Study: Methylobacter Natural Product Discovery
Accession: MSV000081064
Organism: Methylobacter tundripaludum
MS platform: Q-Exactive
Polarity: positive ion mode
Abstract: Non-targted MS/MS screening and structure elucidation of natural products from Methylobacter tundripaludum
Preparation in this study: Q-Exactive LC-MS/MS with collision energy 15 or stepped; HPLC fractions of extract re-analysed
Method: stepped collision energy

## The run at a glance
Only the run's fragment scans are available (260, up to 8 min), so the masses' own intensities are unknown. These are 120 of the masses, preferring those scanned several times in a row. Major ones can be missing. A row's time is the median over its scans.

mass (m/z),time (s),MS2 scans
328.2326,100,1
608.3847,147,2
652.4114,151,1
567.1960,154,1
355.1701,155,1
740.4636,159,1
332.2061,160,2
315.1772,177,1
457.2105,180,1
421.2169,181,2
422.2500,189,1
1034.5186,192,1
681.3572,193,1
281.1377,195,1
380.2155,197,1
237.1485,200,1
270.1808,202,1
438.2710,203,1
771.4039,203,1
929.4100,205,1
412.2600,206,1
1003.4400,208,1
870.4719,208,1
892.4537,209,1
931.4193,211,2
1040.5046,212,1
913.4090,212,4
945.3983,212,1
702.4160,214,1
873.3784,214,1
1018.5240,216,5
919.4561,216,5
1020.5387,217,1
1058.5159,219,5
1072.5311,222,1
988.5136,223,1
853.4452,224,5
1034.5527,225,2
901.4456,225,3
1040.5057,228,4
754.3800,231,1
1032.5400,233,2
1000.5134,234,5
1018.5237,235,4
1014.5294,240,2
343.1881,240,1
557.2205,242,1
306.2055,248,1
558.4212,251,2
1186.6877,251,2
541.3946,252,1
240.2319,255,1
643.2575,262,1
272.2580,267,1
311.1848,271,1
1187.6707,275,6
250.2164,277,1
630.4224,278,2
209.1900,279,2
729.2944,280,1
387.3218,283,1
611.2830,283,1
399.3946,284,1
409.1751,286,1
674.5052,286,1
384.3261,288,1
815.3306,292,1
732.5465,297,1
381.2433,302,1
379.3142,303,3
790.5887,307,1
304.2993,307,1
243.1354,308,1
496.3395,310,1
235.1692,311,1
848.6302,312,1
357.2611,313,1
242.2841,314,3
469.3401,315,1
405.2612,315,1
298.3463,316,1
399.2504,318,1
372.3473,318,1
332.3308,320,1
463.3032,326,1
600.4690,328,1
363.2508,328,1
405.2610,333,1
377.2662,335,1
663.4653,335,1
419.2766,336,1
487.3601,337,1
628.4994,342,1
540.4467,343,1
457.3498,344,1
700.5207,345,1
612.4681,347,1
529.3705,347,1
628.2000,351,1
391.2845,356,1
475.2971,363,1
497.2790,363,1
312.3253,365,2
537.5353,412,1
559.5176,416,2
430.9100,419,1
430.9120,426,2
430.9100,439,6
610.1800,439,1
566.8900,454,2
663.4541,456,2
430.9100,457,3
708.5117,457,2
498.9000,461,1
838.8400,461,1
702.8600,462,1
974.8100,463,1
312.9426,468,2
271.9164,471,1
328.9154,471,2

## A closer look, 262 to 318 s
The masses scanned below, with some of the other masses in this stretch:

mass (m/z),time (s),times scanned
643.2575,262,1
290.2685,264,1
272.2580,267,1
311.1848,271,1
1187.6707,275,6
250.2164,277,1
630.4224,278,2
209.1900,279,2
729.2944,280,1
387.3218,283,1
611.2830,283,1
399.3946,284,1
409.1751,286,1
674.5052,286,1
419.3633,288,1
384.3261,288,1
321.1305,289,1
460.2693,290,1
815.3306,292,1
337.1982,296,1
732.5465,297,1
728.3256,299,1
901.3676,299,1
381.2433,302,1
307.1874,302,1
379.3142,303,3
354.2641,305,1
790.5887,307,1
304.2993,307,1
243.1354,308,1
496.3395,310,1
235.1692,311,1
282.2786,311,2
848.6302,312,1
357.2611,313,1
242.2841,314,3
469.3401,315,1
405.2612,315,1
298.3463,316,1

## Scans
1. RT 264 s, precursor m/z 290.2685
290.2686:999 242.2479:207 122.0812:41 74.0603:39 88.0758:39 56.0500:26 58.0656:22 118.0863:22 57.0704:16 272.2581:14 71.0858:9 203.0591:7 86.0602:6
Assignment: Ion formula C16H36NO3+; adduct and structure open. Confidence 0.99. Class: Organonitrogen compounds.
Annotated peaks:
m/z 56.0500 C3H6N+
m/z 57.0704 C4H9+
m/z 58.0656 C3H8N+
m/z 71.0858 C5H11+
m/z 74.0603 C3H8NO+
m/z 88.0758 C4H10NO+
m/z 118.0863 C5H12NO2+ (loss of C11H24O)
m/z 122.0812 C4H12NO3+ (loss of C12H24)
m/z 242.2479 C15H32NO+ (loss of CH4O2)
m/z 272.2581 C16H34NO2+ (loss of H2O)
m/z 290.2686 precursor

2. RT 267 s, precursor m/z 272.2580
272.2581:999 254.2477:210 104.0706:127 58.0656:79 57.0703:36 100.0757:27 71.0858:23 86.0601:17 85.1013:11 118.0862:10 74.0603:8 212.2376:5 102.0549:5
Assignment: [M+H]+ of C16H33NO2; a weak lead is 2-(Dodecyldimethylammonio)acetate, CCCCCCCCCCCC[N+](C)(C)CC(=O)[O-] or something close to it. Confidence 0.68.
Annotated peaks:
m/z 57.0703 C4H9+
m/z 58.0656 C3H8N+
m/z 71.0858 C5H11+
m/z 85.1013 C6H13+ (loss of C10H21NO2)
m/z 86.0601 C4H8NO+ (loss of C12H26O)
m/z 100.0757 C5H10NO+ (loss of C11H24O)
m/z 104.0706 C4H10NO2+ (loss of C12H24)
m/z 118.0862 C5H12NO2+ (loss of C11H22)
m/z 254.2477 C16H32NO+ (loss of H2O)
m/z 272.2581 precursor

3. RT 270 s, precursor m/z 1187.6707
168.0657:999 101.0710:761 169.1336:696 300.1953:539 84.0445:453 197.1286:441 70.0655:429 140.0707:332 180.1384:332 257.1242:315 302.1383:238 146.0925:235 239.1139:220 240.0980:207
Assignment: Low-mass fragments fit 169.1336 C9H17N2O+, 168.0657 C8H10NO3+, 140.0707 C7H10NO2+, 101.0710 C4H9N2O+, 84.0445 C4H6NO+, 70.0655 C4H8N+. No confident formula. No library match.

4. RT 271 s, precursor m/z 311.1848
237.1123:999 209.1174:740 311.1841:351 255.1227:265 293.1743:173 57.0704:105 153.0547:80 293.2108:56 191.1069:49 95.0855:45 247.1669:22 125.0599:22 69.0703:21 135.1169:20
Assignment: Likely formula C17H26O5 ([M+H]+, ion C17H27O5+). Confidence 0.82.
Annotated peaks:
m/z 57.0704 C4H9+
m/z 95.0855 C7H11+
m/z 153.0547 C8H9O3+ (loss of C9H18O2)
m/z 191.1069 C12H15O2+ (loss of C5H12O3)
m/z 209.1174 C12H17O3+ (loss of C5H10O2)
m/z 237.1123 C13H17O4+ (loss of C4H10O)
m/z 255.1227 C13H19O5+ (loss of C4H8)
m/z 293.1743 C17H25O4+ (loss of H2O)
m/z 311.1841 precursor

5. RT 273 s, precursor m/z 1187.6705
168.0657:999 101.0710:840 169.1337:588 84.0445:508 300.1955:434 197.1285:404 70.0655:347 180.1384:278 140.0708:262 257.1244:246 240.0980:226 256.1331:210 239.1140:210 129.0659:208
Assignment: Low-mass fragments fit 169.1337 C9H17N2O+, 168.0657 C8H10NO3+, 140.0708 C7H10NO2+, 129.0659 C5H9N2O2+, 101.0710 C4H9N2O+, 84.0445 C4H6NO+, 70.0655 C4H8N+. No confident formula. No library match.

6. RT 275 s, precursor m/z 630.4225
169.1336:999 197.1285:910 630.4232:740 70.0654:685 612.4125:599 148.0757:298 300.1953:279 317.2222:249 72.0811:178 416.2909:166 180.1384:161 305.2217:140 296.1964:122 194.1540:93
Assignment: Likely formula C34H55N5O6 ([M+H]+, ion C34H56N5O6+). Confidence 0.77.
Annotated peaks:
m/z 70.0654 C4H8N+
m/z 72.0811 C4H10N+
m/z 148.0757 C9H10NO+
m/z 169.1336 C9H17N2O+
m/z 180.1384 C11H18NO+
m/z 194.1540 C12H20NO+
m/z 197.1285 C10H17N2O2+
m/z 296.1964 C15H26N3O3+
m/z 300.1953 C19H26NO2+
m/z 305.2217 C18H29N2O2+
m/z 317.2222 C19H29N2O2+
m/z 416.2909 C24H38N3O3+
m/z 612.4125 C34H54N5O5+ (loss of H2O)
m/z 630.4232 precursor

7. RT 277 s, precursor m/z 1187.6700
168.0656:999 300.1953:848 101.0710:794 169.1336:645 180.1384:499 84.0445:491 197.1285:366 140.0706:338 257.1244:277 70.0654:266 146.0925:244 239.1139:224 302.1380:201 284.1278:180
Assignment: Low-mass fragments fit 169.1336 C9H17N2O+, 168.0656 C8H10NO3+, 146.0925 C5H12N3O2+, 140.0706 C7H10NO2+, 101.0710 C4H9N2O+, 84.0445 C4H6NO+, 70.0654 C4H8N+. No confident formula. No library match.

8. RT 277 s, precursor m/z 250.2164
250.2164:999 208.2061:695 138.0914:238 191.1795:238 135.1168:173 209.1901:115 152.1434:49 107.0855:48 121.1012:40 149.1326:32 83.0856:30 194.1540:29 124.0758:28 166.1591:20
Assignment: Ion formula C16H28NO+; adduct and structure open. Confidence 0.99.
Annotated peaks:
m/z 83.0856 C6H11+ (loss of C10H17NO)
m/z 107.0855 C8H11+ (loss of C8H17NO)
m/z 121.1012 C9H13+ (loss of C7H15NO)
m/z 135.1168 C10H15+ (loss of C6H13NO)
m/z 138.0914 C8H12NO+ (loss of C8H16)
m/z 149.1326 C11H17+ (loss of C5H11NO)
m/z 152.1434 C10H18N+ (loss of C6H10O)
m/z 191.1795 C14H23+ (loss of C2H5NO)
m/z 194.1540 C12H20NO+ (loss of C4H8)
m/z 208.2061 C14H26N+ (loss of C2H2O)
m/z 209.1901 C14H25O+ (loss of C2H3N)
m/z 250.2164 precursor

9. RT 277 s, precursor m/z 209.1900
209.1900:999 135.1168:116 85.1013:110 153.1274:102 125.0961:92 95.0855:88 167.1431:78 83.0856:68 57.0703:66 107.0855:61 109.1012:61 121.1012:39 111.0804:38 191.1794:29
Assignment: Ion formula C14H25O+; adduct and structure open. Confidence 1.00.
Annotated peaks:
m/z 57.0703 C4H9+ (loss of C10H16O)
m/z 83.0856 C6H11+ (loss of C8H14O)
m/z 85.1013 C6H13+ (loss of C8H12O)
m/z 95.0855 C7H11+ (loss of C7H14O)
m/z 107.0855 C8H11+ (loss of C6H14O)
m/z 109.1012 C8H13+ (loss of C6H12O)
m/z 111.0804 C7H11O+ (loss of C7H14)
m/z 121.1012 C9H13+ (loss of C5H12O)
m/z 125.0961 C8H13O+ (loss of C6H12)
m/z 135.1168 C10H15+ (loss of C4H10O)
m/z 153.1274 C10H17O+ (loss of C4H8)
m/z 167.1431 C11H19O+ (loss of C3H6)
m/z 191.1794 C14H23+ (loss of H2O)
m/z 209.1900 precursor

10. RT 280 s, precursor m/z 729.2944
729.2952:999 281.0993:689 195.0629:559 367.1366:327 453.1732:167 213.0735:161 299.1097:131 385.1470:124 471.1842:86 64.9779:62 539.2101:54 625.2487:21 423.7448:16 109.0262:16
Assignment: Likely formula C32H50O17 ([M+Na]+, ion C32H50NaO17+). Confidence 0.97. Class: Carboxylic acids and derivatives.
Chance of each structure for C32H50O17 [M+Na]+:
CC(O)CC(=O)OC(C)CC(=O)OC(C)CC(=O)OC(C)CC(=O)OC(C)CC(=O)OC(C)CC(=O)OC(C)CC(=O)OC(C)CC(=O)O (in silico): 0.23
other: 0.77
Annotated peaks:
m/z 195.0629 C8H12NaO4+
m/z 213.0735 C8H14NaO5+
m/z 281.0993 C12H18NaO6+
m/z 299.1097 C12H20NaO7+
m/z 367.1366 C16H24NaO8+
m/z 385.1470 C16H26NaO9+
m/z 729.2952 precursor

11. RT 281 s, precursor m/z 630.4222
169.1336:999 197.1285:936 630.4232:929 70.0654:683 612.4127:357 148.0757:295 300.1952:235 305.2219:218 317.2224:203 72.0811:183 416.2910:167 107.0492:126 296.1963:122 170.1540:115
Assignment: Likely formula C34H55N5O6 ([M+H]+, ion C34H56N5O6+). Confidence 0.77.
Annotated peaks:
m/z 70.0654 C4H8N+
m/z 72.0811 C4H10N+
m/z 107.0492 C7H7O+
m/z 148.0757 C9H10NO+
m/z 169.1336 C9H17N2O+
m/z 170.1540 C10H20NO+
m/z 197.1285 C10H17N2O2+
m/z 296.1963 C15H26N3O3+
m/z 300.1952 C19H26NO2+
m/z 305.2219 C18H29N2O2+
m/z 317.2224 C19H29N2O2+
m/z 416.2910 C24H38N3O3+
m/z 612.4127 C34H54N5O5+ (loss of H2O)
m/z 630.4232 precursor

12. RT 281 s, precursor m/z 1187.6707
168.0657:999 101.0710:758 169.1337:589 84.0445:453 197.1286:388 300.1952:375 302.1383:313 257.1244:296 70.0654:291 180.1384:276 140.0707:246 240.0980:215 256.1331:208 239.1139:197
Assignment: Low-mass fragments fit 169.1337 C9H17N2O+, 168.0657 C8H10NO3+, 140.0707 C7H10NO2+, 101.0710 C4H9N2O+, 84.0445 C4H6NO+, 70.0654 C4H8N+. No confident formula. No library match.

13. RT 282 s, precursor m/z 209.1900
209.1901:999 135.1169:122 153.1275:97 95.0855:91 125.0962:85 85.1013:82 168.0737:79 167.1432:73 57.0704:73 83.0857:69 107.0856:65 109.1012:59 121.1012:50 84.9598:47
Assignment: Ion formula C14H25O+; adduct and structure open. Confidence 1.00.
Annotated peaks:
m/z 57.0704 C4H9+ (loss of C10H16O)
m/z 83.0857 C6H11+ (loss of C8H14O)
m/z 85.1013 C6H13+ (loss of C8H12O)
m/z 95.0855 C7H11+ (loss of C7H14O)
m/z 107.0856 C8H11+ (loss of C6H14O)
m/z 109.1012 C8H13+ (loss of C6H12O)
m/z 121.1012 C9H13+ (loss of C5H12O)
m/z 125.0962 C8H13O+ (loss of C6H12)
m/z 135.1169 C10H15+ (loss of C4H10O)
m/z 153.1275 C10H17O+ (loss of C4H8)
m/z 167.1432 C11H19O+ (loss of C3H6)
m/z 209.1901 precursor

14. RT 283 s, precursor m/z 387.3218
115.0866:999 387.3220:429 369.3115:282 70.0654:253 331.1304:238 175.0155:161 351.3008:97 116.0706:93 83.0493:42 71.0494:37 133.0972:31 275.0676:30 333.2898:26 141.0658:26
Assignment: [M+H]+ of C21H42N2O4; a weak lead is 3-hydroxyhexadecanoyl ornithine, CCCCCCCCCCCCCC(O)CC(=O)NC(CCCN)C(=O)O or something close to it. Confidence 0.55. Class: Carboxylic acids and derivatives.
Annotated peaks:
m/z 70.0654 C4H8N+
m/z 83.0493 C5H7O+
m/z 115.0866 C5H11N2O+
m/z 116.0706 C5H10NO2+
m/z 351.3008 C21H39N2O2+ (loss of 2 H2O)
m/z 369.3115 C21H41N2O3+ (loss of H2O)
m/z 387.3220 precursor

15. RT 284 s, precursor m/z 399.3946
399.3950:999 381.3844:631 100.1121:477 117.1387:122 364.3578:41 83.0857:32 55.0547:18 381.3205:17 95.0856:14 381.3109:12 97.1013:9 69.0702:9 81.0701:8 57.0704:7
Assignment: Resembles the [M+H]+ spectrum of 3-hydroxyoctadecanoyl amylamine (CCCCCCCCCCCCCCCC(O)CC(=O)NCCCCC, m/z 370.3680); the precursor differs by +CH3N. (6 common, 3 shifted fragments) Ion C24H51N2O2+, neutral C24H50N2O2.
Annotated peaks:
m/z 55.0547 C4H7+
m/z 57.0704 C4H9+
m/z 69.0702 C5H9+
m/z 81.0701 C6H9+
m/z 83.0857 C6H11+
m/z 95.0856 C7H11+
m/z 97.1013 C7H13+
m/z 100.1121 C6H14N+
m/z 117.1387 C6H17N2+
m/z 381.3844 C24H49N2O+ (loss of H2O)
m/z 399.3950 precursor

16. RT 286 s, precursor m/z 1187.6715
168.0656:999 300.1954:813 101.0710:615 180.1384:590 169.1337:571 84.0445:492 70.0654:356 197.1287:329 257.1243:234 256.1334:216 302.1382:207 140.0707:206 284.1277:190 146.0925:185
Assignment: Low-mass fragments fit 169.1337 C9H17N2O+, 168.0656 C8H10NO3+, 140.0707 C7H10NO2+, 101.0710 C4H9N2O+, 84.0445 C4H6NO+, 70.0654 C4H8N+. No confident formula. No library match.

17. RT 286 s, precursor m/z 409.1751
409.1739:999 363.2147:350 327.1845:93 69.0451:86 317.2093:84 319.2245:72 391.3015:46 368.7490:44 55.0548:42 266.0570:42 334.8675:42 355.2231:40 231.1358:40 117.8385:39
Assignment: Ion formula probably C21H26N2NaO5+. Another ion of the same compound would help confirm this.

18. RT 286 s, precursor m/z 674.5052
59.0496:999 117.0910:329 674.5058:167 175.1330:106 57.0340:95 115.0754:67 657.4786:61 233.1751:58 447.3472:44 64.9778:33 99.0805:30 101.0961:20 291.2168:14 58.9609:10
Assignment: PPG (11), CC(O)COC(C)COC(C)COC(C)COC(C)COC(C)COC(C)COC(C)COC(C)COC(C)COC(C)CO; C33H68O12, [M+NH4]+. No standard was run. Confidence 0.94. Class: Organooxygen compounds.
Chance of each structure for C33H68O12 [M+NH4]+:
PPG (11), CC(O)COC(C)COC(C)COC(C)COC(C)COC(C)COC(C)COC(C)COC(C)COC(C)COC(C)CO: 0.94
other: 0.06
Annotated peaks:
m/z 57.0340 C3H5O+
m/z 59.0496 C3H7O+
m/z 115.0754 C6H11O2+
m/z 117.0910 C6H13O2+
m/z 175.1330 C9H19O3+
m/z 233.1751 C12H25O4+
m/z 657.4786 C33H69O12+ (loss of NH3)
m/z 674.5058 precursor

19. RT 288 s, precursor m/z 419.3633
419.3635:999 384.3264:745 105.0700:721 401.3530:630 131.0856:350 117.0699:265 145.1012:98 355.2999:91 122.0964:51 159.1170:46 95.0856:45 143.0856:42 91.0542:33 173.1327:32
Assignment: Likely formula C26H46N2O2 ([M+H]+, ion C26H47N2O2+). Confidence 0.85.
Annotated peaks:
m/z 91.0542 C7H7+
m/z 95.0856 C7H11+
m/z 105.0700 C8H9+
m/z 117.0699 C9H9+
m/z 122.0964 C8H12N+
m/z 131.0856 C10H11+
m/z 143.0856 C11H11+
m/z 145.1012 C11H13+
m/z 159.1170 C12H15+
m/z 173.1327 C13H17+
m/z 355.2999 C25H39O+
m/z 384.3264 C26H42NO+ (loss of H2O + NH3)
m/z 401.3530 C26H45N2O+ (loss of H2O)
m/z 419.3635 precursor

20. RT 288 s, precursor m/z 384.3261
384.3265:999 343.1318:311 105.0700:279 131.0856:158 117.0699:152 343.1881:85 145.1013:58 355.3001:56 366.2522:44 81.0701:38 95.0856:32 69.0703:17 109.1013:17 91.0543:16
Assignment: Low-mass fragments fit 145.1013 C11H13+, 131.0856 C10H11+, 117.0699 C9H9+, 109.1013 C8H13+, 105.0700 C8H9+, 95.0856 C7H11+, 91.0543 C7H7+, 81.0701 C6H9+, 69.0703 C5H9+. No confident formula. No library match.

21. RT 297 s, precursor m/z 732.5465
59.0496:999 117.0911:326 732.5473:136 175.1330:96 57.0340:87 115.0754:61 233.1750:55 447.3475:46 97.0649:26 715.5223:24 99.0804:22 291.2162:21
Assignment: PPG (12), CC(O)COC(C)COC(C)COC(C)COC(C)COC(C)COC(C)COC(C)COC(C)COC(C)COC(C)COC(C)CO; C36H74O13, [M+NH4]+. No standard was run. Confidence 0.95. Class: Organooxygen compounds.
Chance of each structure for C36H74O13 [M+NH4]+:
PPG (12), CC(O)COC(C)COC(C)COC(C)COC(C)COC(C)COC(C)COC(C)COC(C)COC(C)COC(C)COC(C)CO: 0.95
other: 0.05
Annotated peaks:
m/z 57.0340 C3H5O+
m/z 59.0496 C3H7O+
m/z 115.0754 C6H11O2+
m/z 117.0911 C6H13O2+
m/z 175.1330 C9H19O3+
m/z 233.1750 C12H25O4+
m/z 732.5473 precursor

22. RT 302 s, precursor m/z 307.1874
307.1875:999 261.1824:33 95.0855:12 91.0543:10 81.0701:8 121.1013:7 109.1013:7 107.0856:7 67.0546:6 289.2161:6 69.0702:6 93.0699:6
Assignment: Ion formula probably C16H28NaO4+. Confidence 0.72.
Chance of each structure for C16H28O4 [M+Na]+:
Juvenile hormone III diol, COC(=O)C=C(C)CCC=C(C)CCC(O)C(C)(C)O: 0.11
Koninginin A, CCCCCCC1OC23OC1CCC2C(O)CCC3O: 0.04
other: 0.85
Annotated peaks:
m/z 67.0546 C5H7+
m/z 69.0702 C5H9+
m/z 81.0701 C6H9+
m/z 91.0543 C7H7+
m/z 93.0699 C7H9+
m/z 95.0855 C7H11+
m/z 107.0856 C8H11+
m/z 109.1013 C8H13+ (loss of C8H15NaO4)
m/z 121.1013 C9H13+ (loss of C7H15NaO4)
m/z 261.1824 C15H26NaO2+ (loss of CH2O2)
m/z 307.1875 precursor

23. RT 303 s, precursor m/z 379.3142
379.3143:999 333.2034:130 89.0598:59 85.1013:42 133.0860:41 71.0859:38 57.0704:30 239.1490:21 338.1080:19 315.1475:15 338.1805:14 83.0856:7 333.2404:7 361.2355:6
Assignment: Low-mass fragments fit 133.0860 C6H13O3+, 89.0598 C4H9O2+, 85.1013 C6H13+, 83.0856 C6H11+, 71.0859 C5H11+, 57.0704 C4H9+. No confident formula. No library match.

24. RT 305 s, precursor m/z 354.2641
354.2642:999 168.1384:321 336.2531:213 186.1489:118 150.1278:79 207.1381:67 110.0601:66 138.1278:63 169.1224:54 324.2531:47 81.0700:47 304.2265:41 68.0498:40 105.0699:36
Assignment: Ion formula C20H36NO4+; adduct and structure open. Confidence 0.92.
Annotated peaks:
m/z 68.0498 C4H6N+
m/z 81.0700 C6H9+
m/z 105.0699 C8H9+
m/z 110.0601 C6H8NO+
m/z 138.1278 C9H16N+
m/z 150.1278 C10H16N+
m/z 168.1384 C10H18NO+ (loss of C10H18O3)
m/z 169.1224 C10H17O2+ (loss of C10H19NO2)
m/z 186.1489 C10H20NO2+ (loss of C10H16O2)
m/z 207.1381 C13H19O2+ (loss of C7H17NO2)
m/z 304.2265 C19H30NO2+
m/z 324.2531 C19H34NO3+ (loss of CH2O)
m/z 336.2531 C20H34NO3+ (loss of H2O)
m/z 354.2642 precursor

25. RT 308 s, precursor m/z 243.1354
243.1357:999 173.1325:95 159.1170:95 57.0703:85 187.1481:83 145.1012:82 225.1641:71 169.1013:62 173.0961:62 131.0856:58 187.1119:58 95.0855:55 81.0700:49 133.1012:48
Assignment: Ion formula probably C14H20NaO2+. Confidence 0.52.
Annotated peaks:
m/z 57.0703 C4H9+ (loss of C10H11NaO2)
m/z 81.0700 C6H9+ (loss of C8H11NaO2)
m/z 95.0855 C7H11+ (loss of C7H9NaO2)
m/z 131.0856 C10H11+ (loss of C4H9NaO2)
m/z 133.1012 C10H13+ (loss of C4H7NaO2)
m/z 145.1012 C11H13+ (loss of C3H7NaO2)
m/z 159.1170 C12H15+ (loss of C2H5NaO2)
m/z 169.1013 C13H13+
m/z 173.0961 C12H13O+
m/z 173.1325 C13H17+ (loss of CH3NaO2)
m/z 187.1119 C13H15O+
m/z 243.1357 precursor

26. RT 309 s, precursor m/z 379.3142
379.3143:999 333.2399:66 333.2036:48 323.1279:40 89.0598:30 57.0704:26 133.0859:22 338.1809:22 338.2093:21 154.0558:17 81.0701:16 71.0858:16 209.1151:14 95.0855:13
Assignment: Low-mass fragments fit 95.0855 C7H11+, 89.0598 C4H9O2+, 81.0701 C6H9+, 71.0858 C5H11+, 57.0704 C4H9+. No confident formula. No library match.

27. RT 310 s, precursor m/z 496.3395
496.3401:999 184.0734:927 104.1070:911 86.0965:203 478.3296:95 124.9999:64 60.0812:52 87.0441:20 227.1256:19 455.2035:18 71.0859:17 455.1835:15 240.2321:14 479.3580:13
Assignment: Fragments are those of a lysophosphatidylcholine. Mass fits LPC 16:0, C24H50NO7P, as [M+H]+. Branching and the place of the chain on the backbone are not determined.
Annotated peaks:
m/z 60.0812 C3H10N+
m/z 86.0965 C5H12N+
m/z 104.1070 C5H14NO+
m/z 124.9999 C2H6O4P+
m/z 184.0734 C5H15NO4P+
m/z 478.3296 C24H49NO6P+ (loss of H2O)
m/z 496.3401 precursor

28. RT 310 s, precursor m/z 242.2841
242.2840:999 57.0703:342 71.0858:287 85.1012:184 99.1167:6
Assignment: Ion formula C16H36N+; adduct and structure open. Confidence 1.00.
Annotated peaks:
m/z 57.0703 C4H9+ (loss of C12H27N)
m/z 71.0858 C5H11+ (loss of C11H25N)
m/z 85.1012 C6H13+ (loss of C10H23N)
m/z 242.2840 precursor

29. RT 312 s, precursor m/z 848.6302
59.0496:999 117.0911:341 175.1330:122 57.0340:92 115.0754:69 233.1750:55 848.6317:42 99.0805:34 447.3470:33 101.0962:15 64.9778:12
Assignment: Likely CC(O)COC(C)COC(C)COC(C)COC(C)COC(C)COC(C)COC(C)COC(C)COC(C)COC(C)COC(C)COC(C)COC(C)CO (C42H86O15, [M+NH4]+). Confidence 0.78.
Chance of each structure for C42H86O15 [M+NH4]+:
CC(O)COC(C)COC(C)COC(C)COC(C)COC(C)COC(C)COC(C)COC(C)COC(C)COC(C)COC(C)COC(C)COC(C)CO: 0.78
other: 0.22
Annotated peaks:
m/z 57.0340 C3H5O+
m/z 59.0496 C3H7O+
m/z 115.0754 C6H11O2+
m/z 117.0911 C6H13O2+
m/z 175.1330 C9H19O3+
m/z 233.1750 C12H25O4+
m/z 848.6317 precursor

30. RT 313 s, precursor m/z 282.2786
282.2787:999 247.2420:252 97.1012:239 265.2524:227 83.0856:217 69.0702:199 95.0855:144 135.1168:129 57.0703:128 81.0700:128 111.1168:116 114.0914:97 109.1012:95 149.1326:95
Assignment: Tentatively the lipid FA 18:1 amide (C18H35NO, [M+H]+). Confidence 0.51.
Annotated peaks:
m/z 57.0703 C4H9+
m/z 69.0702 C5H9+
m/z 81.0700 C6H9+
m/z 83.0856 C6H11+ (loss of C12H25NO)
m/z 95.0855 C7H11+ (loss of C11H25NO)
m/z 97.1012 C7H13+ (loss of C11H23NO)
m/z 109.1012 C8H13+ (loss of C10H23NO)
m/z 111.1168 C8H15+ (loss of C10H21NO)
m/z 114.0914 C6H12NO+ (loss of C12H24)
m/z 135.1168 C10H15+
m/z 149.1326 C11H17+
m/z 247.2420 C18H31+ (loss of H2O + NH3)
m/z 265.2524 C18H33O+ (loss of NH3)
m/z 282.2787 precursor

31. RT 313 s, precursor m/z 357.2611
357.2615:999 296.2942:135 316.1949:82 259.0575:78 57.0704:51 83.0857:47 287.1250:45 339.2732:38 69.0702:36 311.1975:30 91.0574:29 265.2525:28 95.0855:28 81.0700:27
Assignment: Low-mass fragments fit 95.0855 C7H11+, 83.0857 C6H11+, 81.0700 C6H9+, 69.0702 C5H9+, 57.0704 C4H9+. No confident formula. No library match.

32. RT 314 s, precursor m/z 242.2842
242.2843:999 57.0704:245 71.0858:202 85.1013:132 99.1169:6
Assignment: Ion formula C16H36N+; adduct and structure open. Confidence 1.00.
Annotated peaks:
m/z 57.0704 C4H9+ (loss of C12H27N)
m/z 71.0858 C5H11+ (loss of C11H25N)
m/z 85.1013 C6H13+ (loss of C10H23N)
m/z 242.2843 precursor

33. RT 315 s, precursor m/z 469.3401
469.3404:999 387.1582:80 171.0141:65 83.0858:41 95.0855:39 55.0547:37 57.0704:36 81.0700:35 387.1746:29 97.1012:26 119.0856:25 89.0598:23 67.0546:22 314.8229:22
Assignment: Low-mass fragments fit 119.0856 C9H11+, 97.1012 C7H13+, 95.0855 C7H11+, 89.0598 C4H9O2+, 83.0858 C6H11+, 81.0700 C6H9+, 67.0546 C5H7+, 57.0704 C4H9+, 55.0547 C4H7+. No confident formula. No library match.

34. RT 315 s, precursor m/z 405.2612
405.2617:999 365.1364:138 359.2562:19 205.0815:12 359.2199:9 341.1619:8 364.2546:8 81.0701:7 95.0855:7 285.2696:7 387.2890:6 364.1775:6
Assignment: Precursor loses CH2O2 to 359.2562. Low-mass fragments fit 95.0855 C7H11+, 81.0701 C6H9+. No confident formula. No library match.

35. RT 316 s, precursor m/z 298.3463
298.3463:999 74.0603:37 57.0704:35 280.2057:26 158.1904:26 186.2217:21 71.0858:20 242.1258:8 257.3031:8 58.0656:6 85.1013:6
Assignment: Ion formula C20H44N+; adduct and structure open. Confidence 1.00. Class: Organonitrogen compounds.
Annotated peaks:
m/z 57.0704 C4H9+
m/z 58.0656 C3H8N+
m/z 71.0858 C5H11+
m/z 85.1013 C6H13+
m/z 158.1904 C10H24N+ (loss of C10H20)
m/z 186.2217 C12H28N+ (loss of C8H16)
m/z 298.3463 precursor

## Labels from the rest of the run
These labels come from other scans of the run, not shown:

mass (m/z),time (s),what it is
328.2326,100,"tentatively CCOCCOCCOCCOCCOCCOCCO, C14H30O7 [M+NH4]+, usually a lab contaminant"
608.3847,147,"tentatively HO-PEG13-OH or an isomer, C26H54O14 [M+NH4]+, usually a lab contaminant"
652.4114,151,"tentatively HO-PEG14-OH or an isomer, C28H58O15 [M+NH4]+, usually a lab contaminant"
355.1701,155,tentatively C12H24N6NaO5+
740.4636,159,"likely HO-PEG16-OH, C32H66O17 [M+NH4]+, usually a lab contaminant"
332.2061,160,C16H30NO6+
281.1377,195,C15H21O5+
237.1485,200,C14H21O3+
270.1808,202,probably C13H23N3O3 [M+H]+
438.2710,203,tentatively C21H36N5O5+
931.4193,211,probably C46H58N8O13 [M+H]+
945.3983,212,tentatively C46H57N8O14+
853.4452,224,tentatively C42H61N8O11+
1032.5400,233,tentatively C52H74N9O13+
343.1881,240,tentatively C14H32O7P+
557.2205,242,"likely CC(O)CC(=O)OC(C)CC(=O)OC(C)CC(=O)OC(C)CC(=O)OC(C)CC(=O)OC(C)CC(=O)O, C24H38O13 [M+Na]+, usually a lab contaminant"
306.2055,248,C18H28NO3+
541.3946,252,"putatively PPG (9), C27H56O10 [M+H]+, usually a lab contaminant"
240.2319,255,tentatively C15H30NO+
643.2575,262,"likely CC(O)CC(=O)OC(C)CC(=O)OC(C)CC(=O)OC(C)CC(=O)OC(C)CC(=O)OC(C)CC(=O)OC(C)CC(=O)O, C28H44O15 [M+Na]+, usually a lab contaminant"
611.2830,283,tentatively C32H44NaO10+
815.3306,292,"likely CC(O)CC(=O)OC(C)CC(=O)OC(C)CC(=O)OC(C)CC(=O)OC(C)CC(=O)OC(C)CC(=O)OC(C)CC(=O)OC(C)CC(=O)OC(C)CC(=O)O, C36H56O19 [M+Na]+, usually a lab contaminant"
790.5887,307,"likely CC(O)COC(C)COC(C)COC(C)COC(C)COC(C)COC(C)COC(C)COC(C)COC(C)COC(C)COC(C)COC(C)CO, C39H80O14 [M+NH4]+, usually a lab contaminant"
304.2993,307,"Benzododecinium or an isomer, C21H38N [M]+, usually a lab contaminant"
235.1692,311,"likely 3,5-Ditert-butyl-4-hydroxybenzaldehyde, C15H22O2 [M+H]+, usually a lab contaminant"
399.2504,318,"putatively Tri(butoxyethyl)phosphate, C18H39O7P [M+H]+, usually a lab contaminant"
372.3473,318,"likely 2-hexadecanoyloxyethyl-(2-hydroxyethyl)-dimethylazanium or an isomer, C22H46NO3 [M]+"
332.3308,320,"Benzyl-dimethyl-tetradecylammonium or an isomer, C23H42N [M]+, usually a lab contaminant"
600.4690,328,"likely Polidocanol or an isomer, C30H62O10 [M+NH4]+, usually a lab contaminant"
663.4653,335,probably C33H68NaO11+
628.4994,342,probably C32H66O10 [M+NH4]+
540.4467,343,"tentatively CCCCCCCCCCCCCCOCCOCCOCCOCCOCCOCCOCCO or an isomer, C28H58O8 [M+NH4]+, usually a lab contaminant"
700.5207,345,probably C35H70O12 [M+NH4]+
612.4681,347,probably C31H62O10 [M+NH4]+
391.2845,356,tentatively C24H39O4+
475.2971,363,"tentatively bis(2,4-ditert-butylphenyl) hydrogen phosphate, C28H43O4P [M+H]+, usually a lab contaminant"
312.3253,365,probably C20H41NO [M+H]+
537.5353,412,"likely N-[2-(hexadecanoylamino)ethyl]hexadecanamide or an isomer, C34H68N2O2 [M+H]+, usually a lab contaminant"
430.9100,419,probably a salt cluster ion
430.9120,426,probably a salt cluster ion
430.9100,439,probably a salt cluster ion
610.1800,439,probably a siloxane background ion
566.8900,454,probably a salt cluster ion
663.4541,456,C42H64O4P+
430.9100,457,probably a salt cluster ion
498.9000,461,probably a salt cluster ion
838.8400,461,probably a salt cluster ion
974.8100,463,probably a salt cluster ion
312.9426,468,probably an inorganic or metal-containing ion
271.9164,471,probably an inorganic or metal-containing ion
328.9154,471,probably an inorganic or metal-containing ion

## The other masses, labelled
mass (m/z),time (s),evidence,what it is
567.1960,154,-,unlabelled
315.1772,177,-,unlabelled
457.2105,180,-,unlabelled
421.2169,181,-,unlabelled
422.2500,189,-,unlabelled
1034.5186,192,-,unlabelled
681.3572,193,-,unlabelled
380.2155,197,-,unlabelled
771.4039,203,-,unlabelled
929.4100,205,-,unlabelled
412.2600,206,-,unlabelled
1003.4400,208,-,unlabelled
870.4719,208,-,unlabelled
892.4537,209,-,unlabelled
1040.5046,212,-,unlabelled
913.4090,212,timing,probably [M+H-H2O]+ of the molecule that gives 931.4193 (C46H58N8O13)
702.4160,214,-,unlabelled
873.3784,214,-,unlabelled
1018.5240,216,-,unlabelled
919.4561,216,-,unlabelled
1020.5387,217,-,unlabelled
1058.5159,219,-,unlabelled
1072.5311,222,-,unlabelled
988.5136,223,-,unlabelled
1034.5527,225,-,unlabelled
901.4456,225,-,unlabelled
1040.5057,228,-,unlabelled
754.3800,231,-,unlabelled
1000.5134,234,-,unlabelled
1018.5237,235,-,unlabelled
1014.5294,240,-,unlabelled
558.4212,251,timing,"probably [M+NH4]+ of the molecule that gives 541.3946 (putatively PPG (9)), usually a lab contaminant"
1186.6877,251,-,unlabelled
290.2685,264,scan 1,C16H36NO3+
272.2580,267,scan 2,"tentatively 2-(Dodecyldimethylammonio)acetate or an isomer, C16H33NO2 [M+H]+, usually a lab contaminant"
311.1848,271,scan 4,probably C17H26O5 [M+H]+
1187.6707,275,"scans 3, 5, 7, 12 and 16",unlabelled
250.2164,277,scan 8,C16H28NO+
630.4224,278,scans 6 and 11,probably C34H55N5O6 [M+H]+
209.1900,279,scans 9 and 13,C14H25O+
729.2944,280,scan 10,probably C32H50O17 [M+Na]+
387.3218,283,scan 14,"tentatively 3-hydroxyhexadecanoyl ornithine or an isomer, C21H42N2O4 [M+H]+"
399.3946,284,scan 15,probably C24H50N2O2 [M+H]+
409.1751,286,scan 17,tentatively C21H26N2NaO5+
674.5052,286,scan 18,"PPG (11), C33H68O12 [M+NH4]+, usually a lab contaminant"
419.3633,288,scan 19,probably C26H46N2O2 [M+H]+
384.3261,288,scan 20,unlabelled
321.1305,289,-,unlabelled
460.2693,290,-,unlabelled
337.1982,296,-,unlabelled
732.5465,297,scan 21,"PPG (12), C36H74O13 [M+NH4]+, usually a lab contaminant"
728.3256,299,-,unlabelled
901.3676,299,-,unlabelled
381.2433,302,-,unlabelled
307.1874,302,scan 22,tentatively C16H28NaO4+
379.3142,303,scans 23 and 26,unlabelled
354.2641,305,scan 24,C20H36NO4+
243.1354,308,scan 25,tentatively C14H20NaO2+
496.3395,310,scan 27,"LPC 16:0, C24H50NO7P [M+H]+"
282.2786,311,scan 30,"tentatively FA 18:1 amide, C18H35NO [M+H]+, usually a lab contaminant"
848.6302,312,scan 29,"likely CC(O)COC(C)COC(C)COC(C)COC(C)COC(C)COC(C)COC(C)COC(C)COC(C)COC(C)COC(C)COC(C)COC(C)CO, C42H86O15 [M+NH4]+, usually a lab contaminant"
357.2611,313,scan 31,unlabelled
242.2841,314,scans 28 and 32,C16H36N+
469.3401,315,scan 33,unlabelled
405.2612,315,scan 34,unlabelled
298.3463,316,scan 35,C20H44N+
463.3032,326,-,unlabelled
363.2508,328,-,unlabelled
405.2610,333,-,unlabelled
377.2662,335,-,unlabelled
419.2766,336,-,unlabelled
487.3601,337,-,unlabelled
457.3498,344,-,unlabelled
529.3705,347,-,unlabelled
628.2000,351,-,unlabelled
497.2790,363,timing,"probably [M+Na]+ of the molecule that gives 475.2971 (C28H43O4P), usually a lab contaminant"
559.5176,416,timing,"probably [M+Na]+ of the molecule that gives 537.5353 (likely N-[2-(hexadecanoylamino)ethyl]hexadecanamide or an isomer), usually a lab contaminant"
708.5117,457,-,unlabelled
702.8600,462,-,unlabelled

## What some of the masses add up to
- At 211 s, 2 masses probably come from one molecule, C46H58N8O13: 931.4193 [M+H]+ and 913.4090 [M+H-H2O]+.
- At 252 s, 2 masses probably come from one molecule, putatively PPG (9) (C27H56O10), usually a lab contaminant: 541.3946 [M+H]+ and 558.4212 [M+NH4]+.
- At 363 s, 2 masses probably come from one molecule, tentatively bis(2,4-ditert-butylphenyl) hydrogen phosphate (C28H43O4P), usually a lab contaminant: 475.2971 [M+H]+ and 497.2790 [M+Na]+.
- At 412 s, 2 masses probably come from one molecule, likely N-[2-(hexadecanoylamino)ethyl]hexadecanamide or an isomer (C34H68N2O2), usually a lab contaminant: 537.5353 [M+H]+ and 559.5176 [M+Na]+.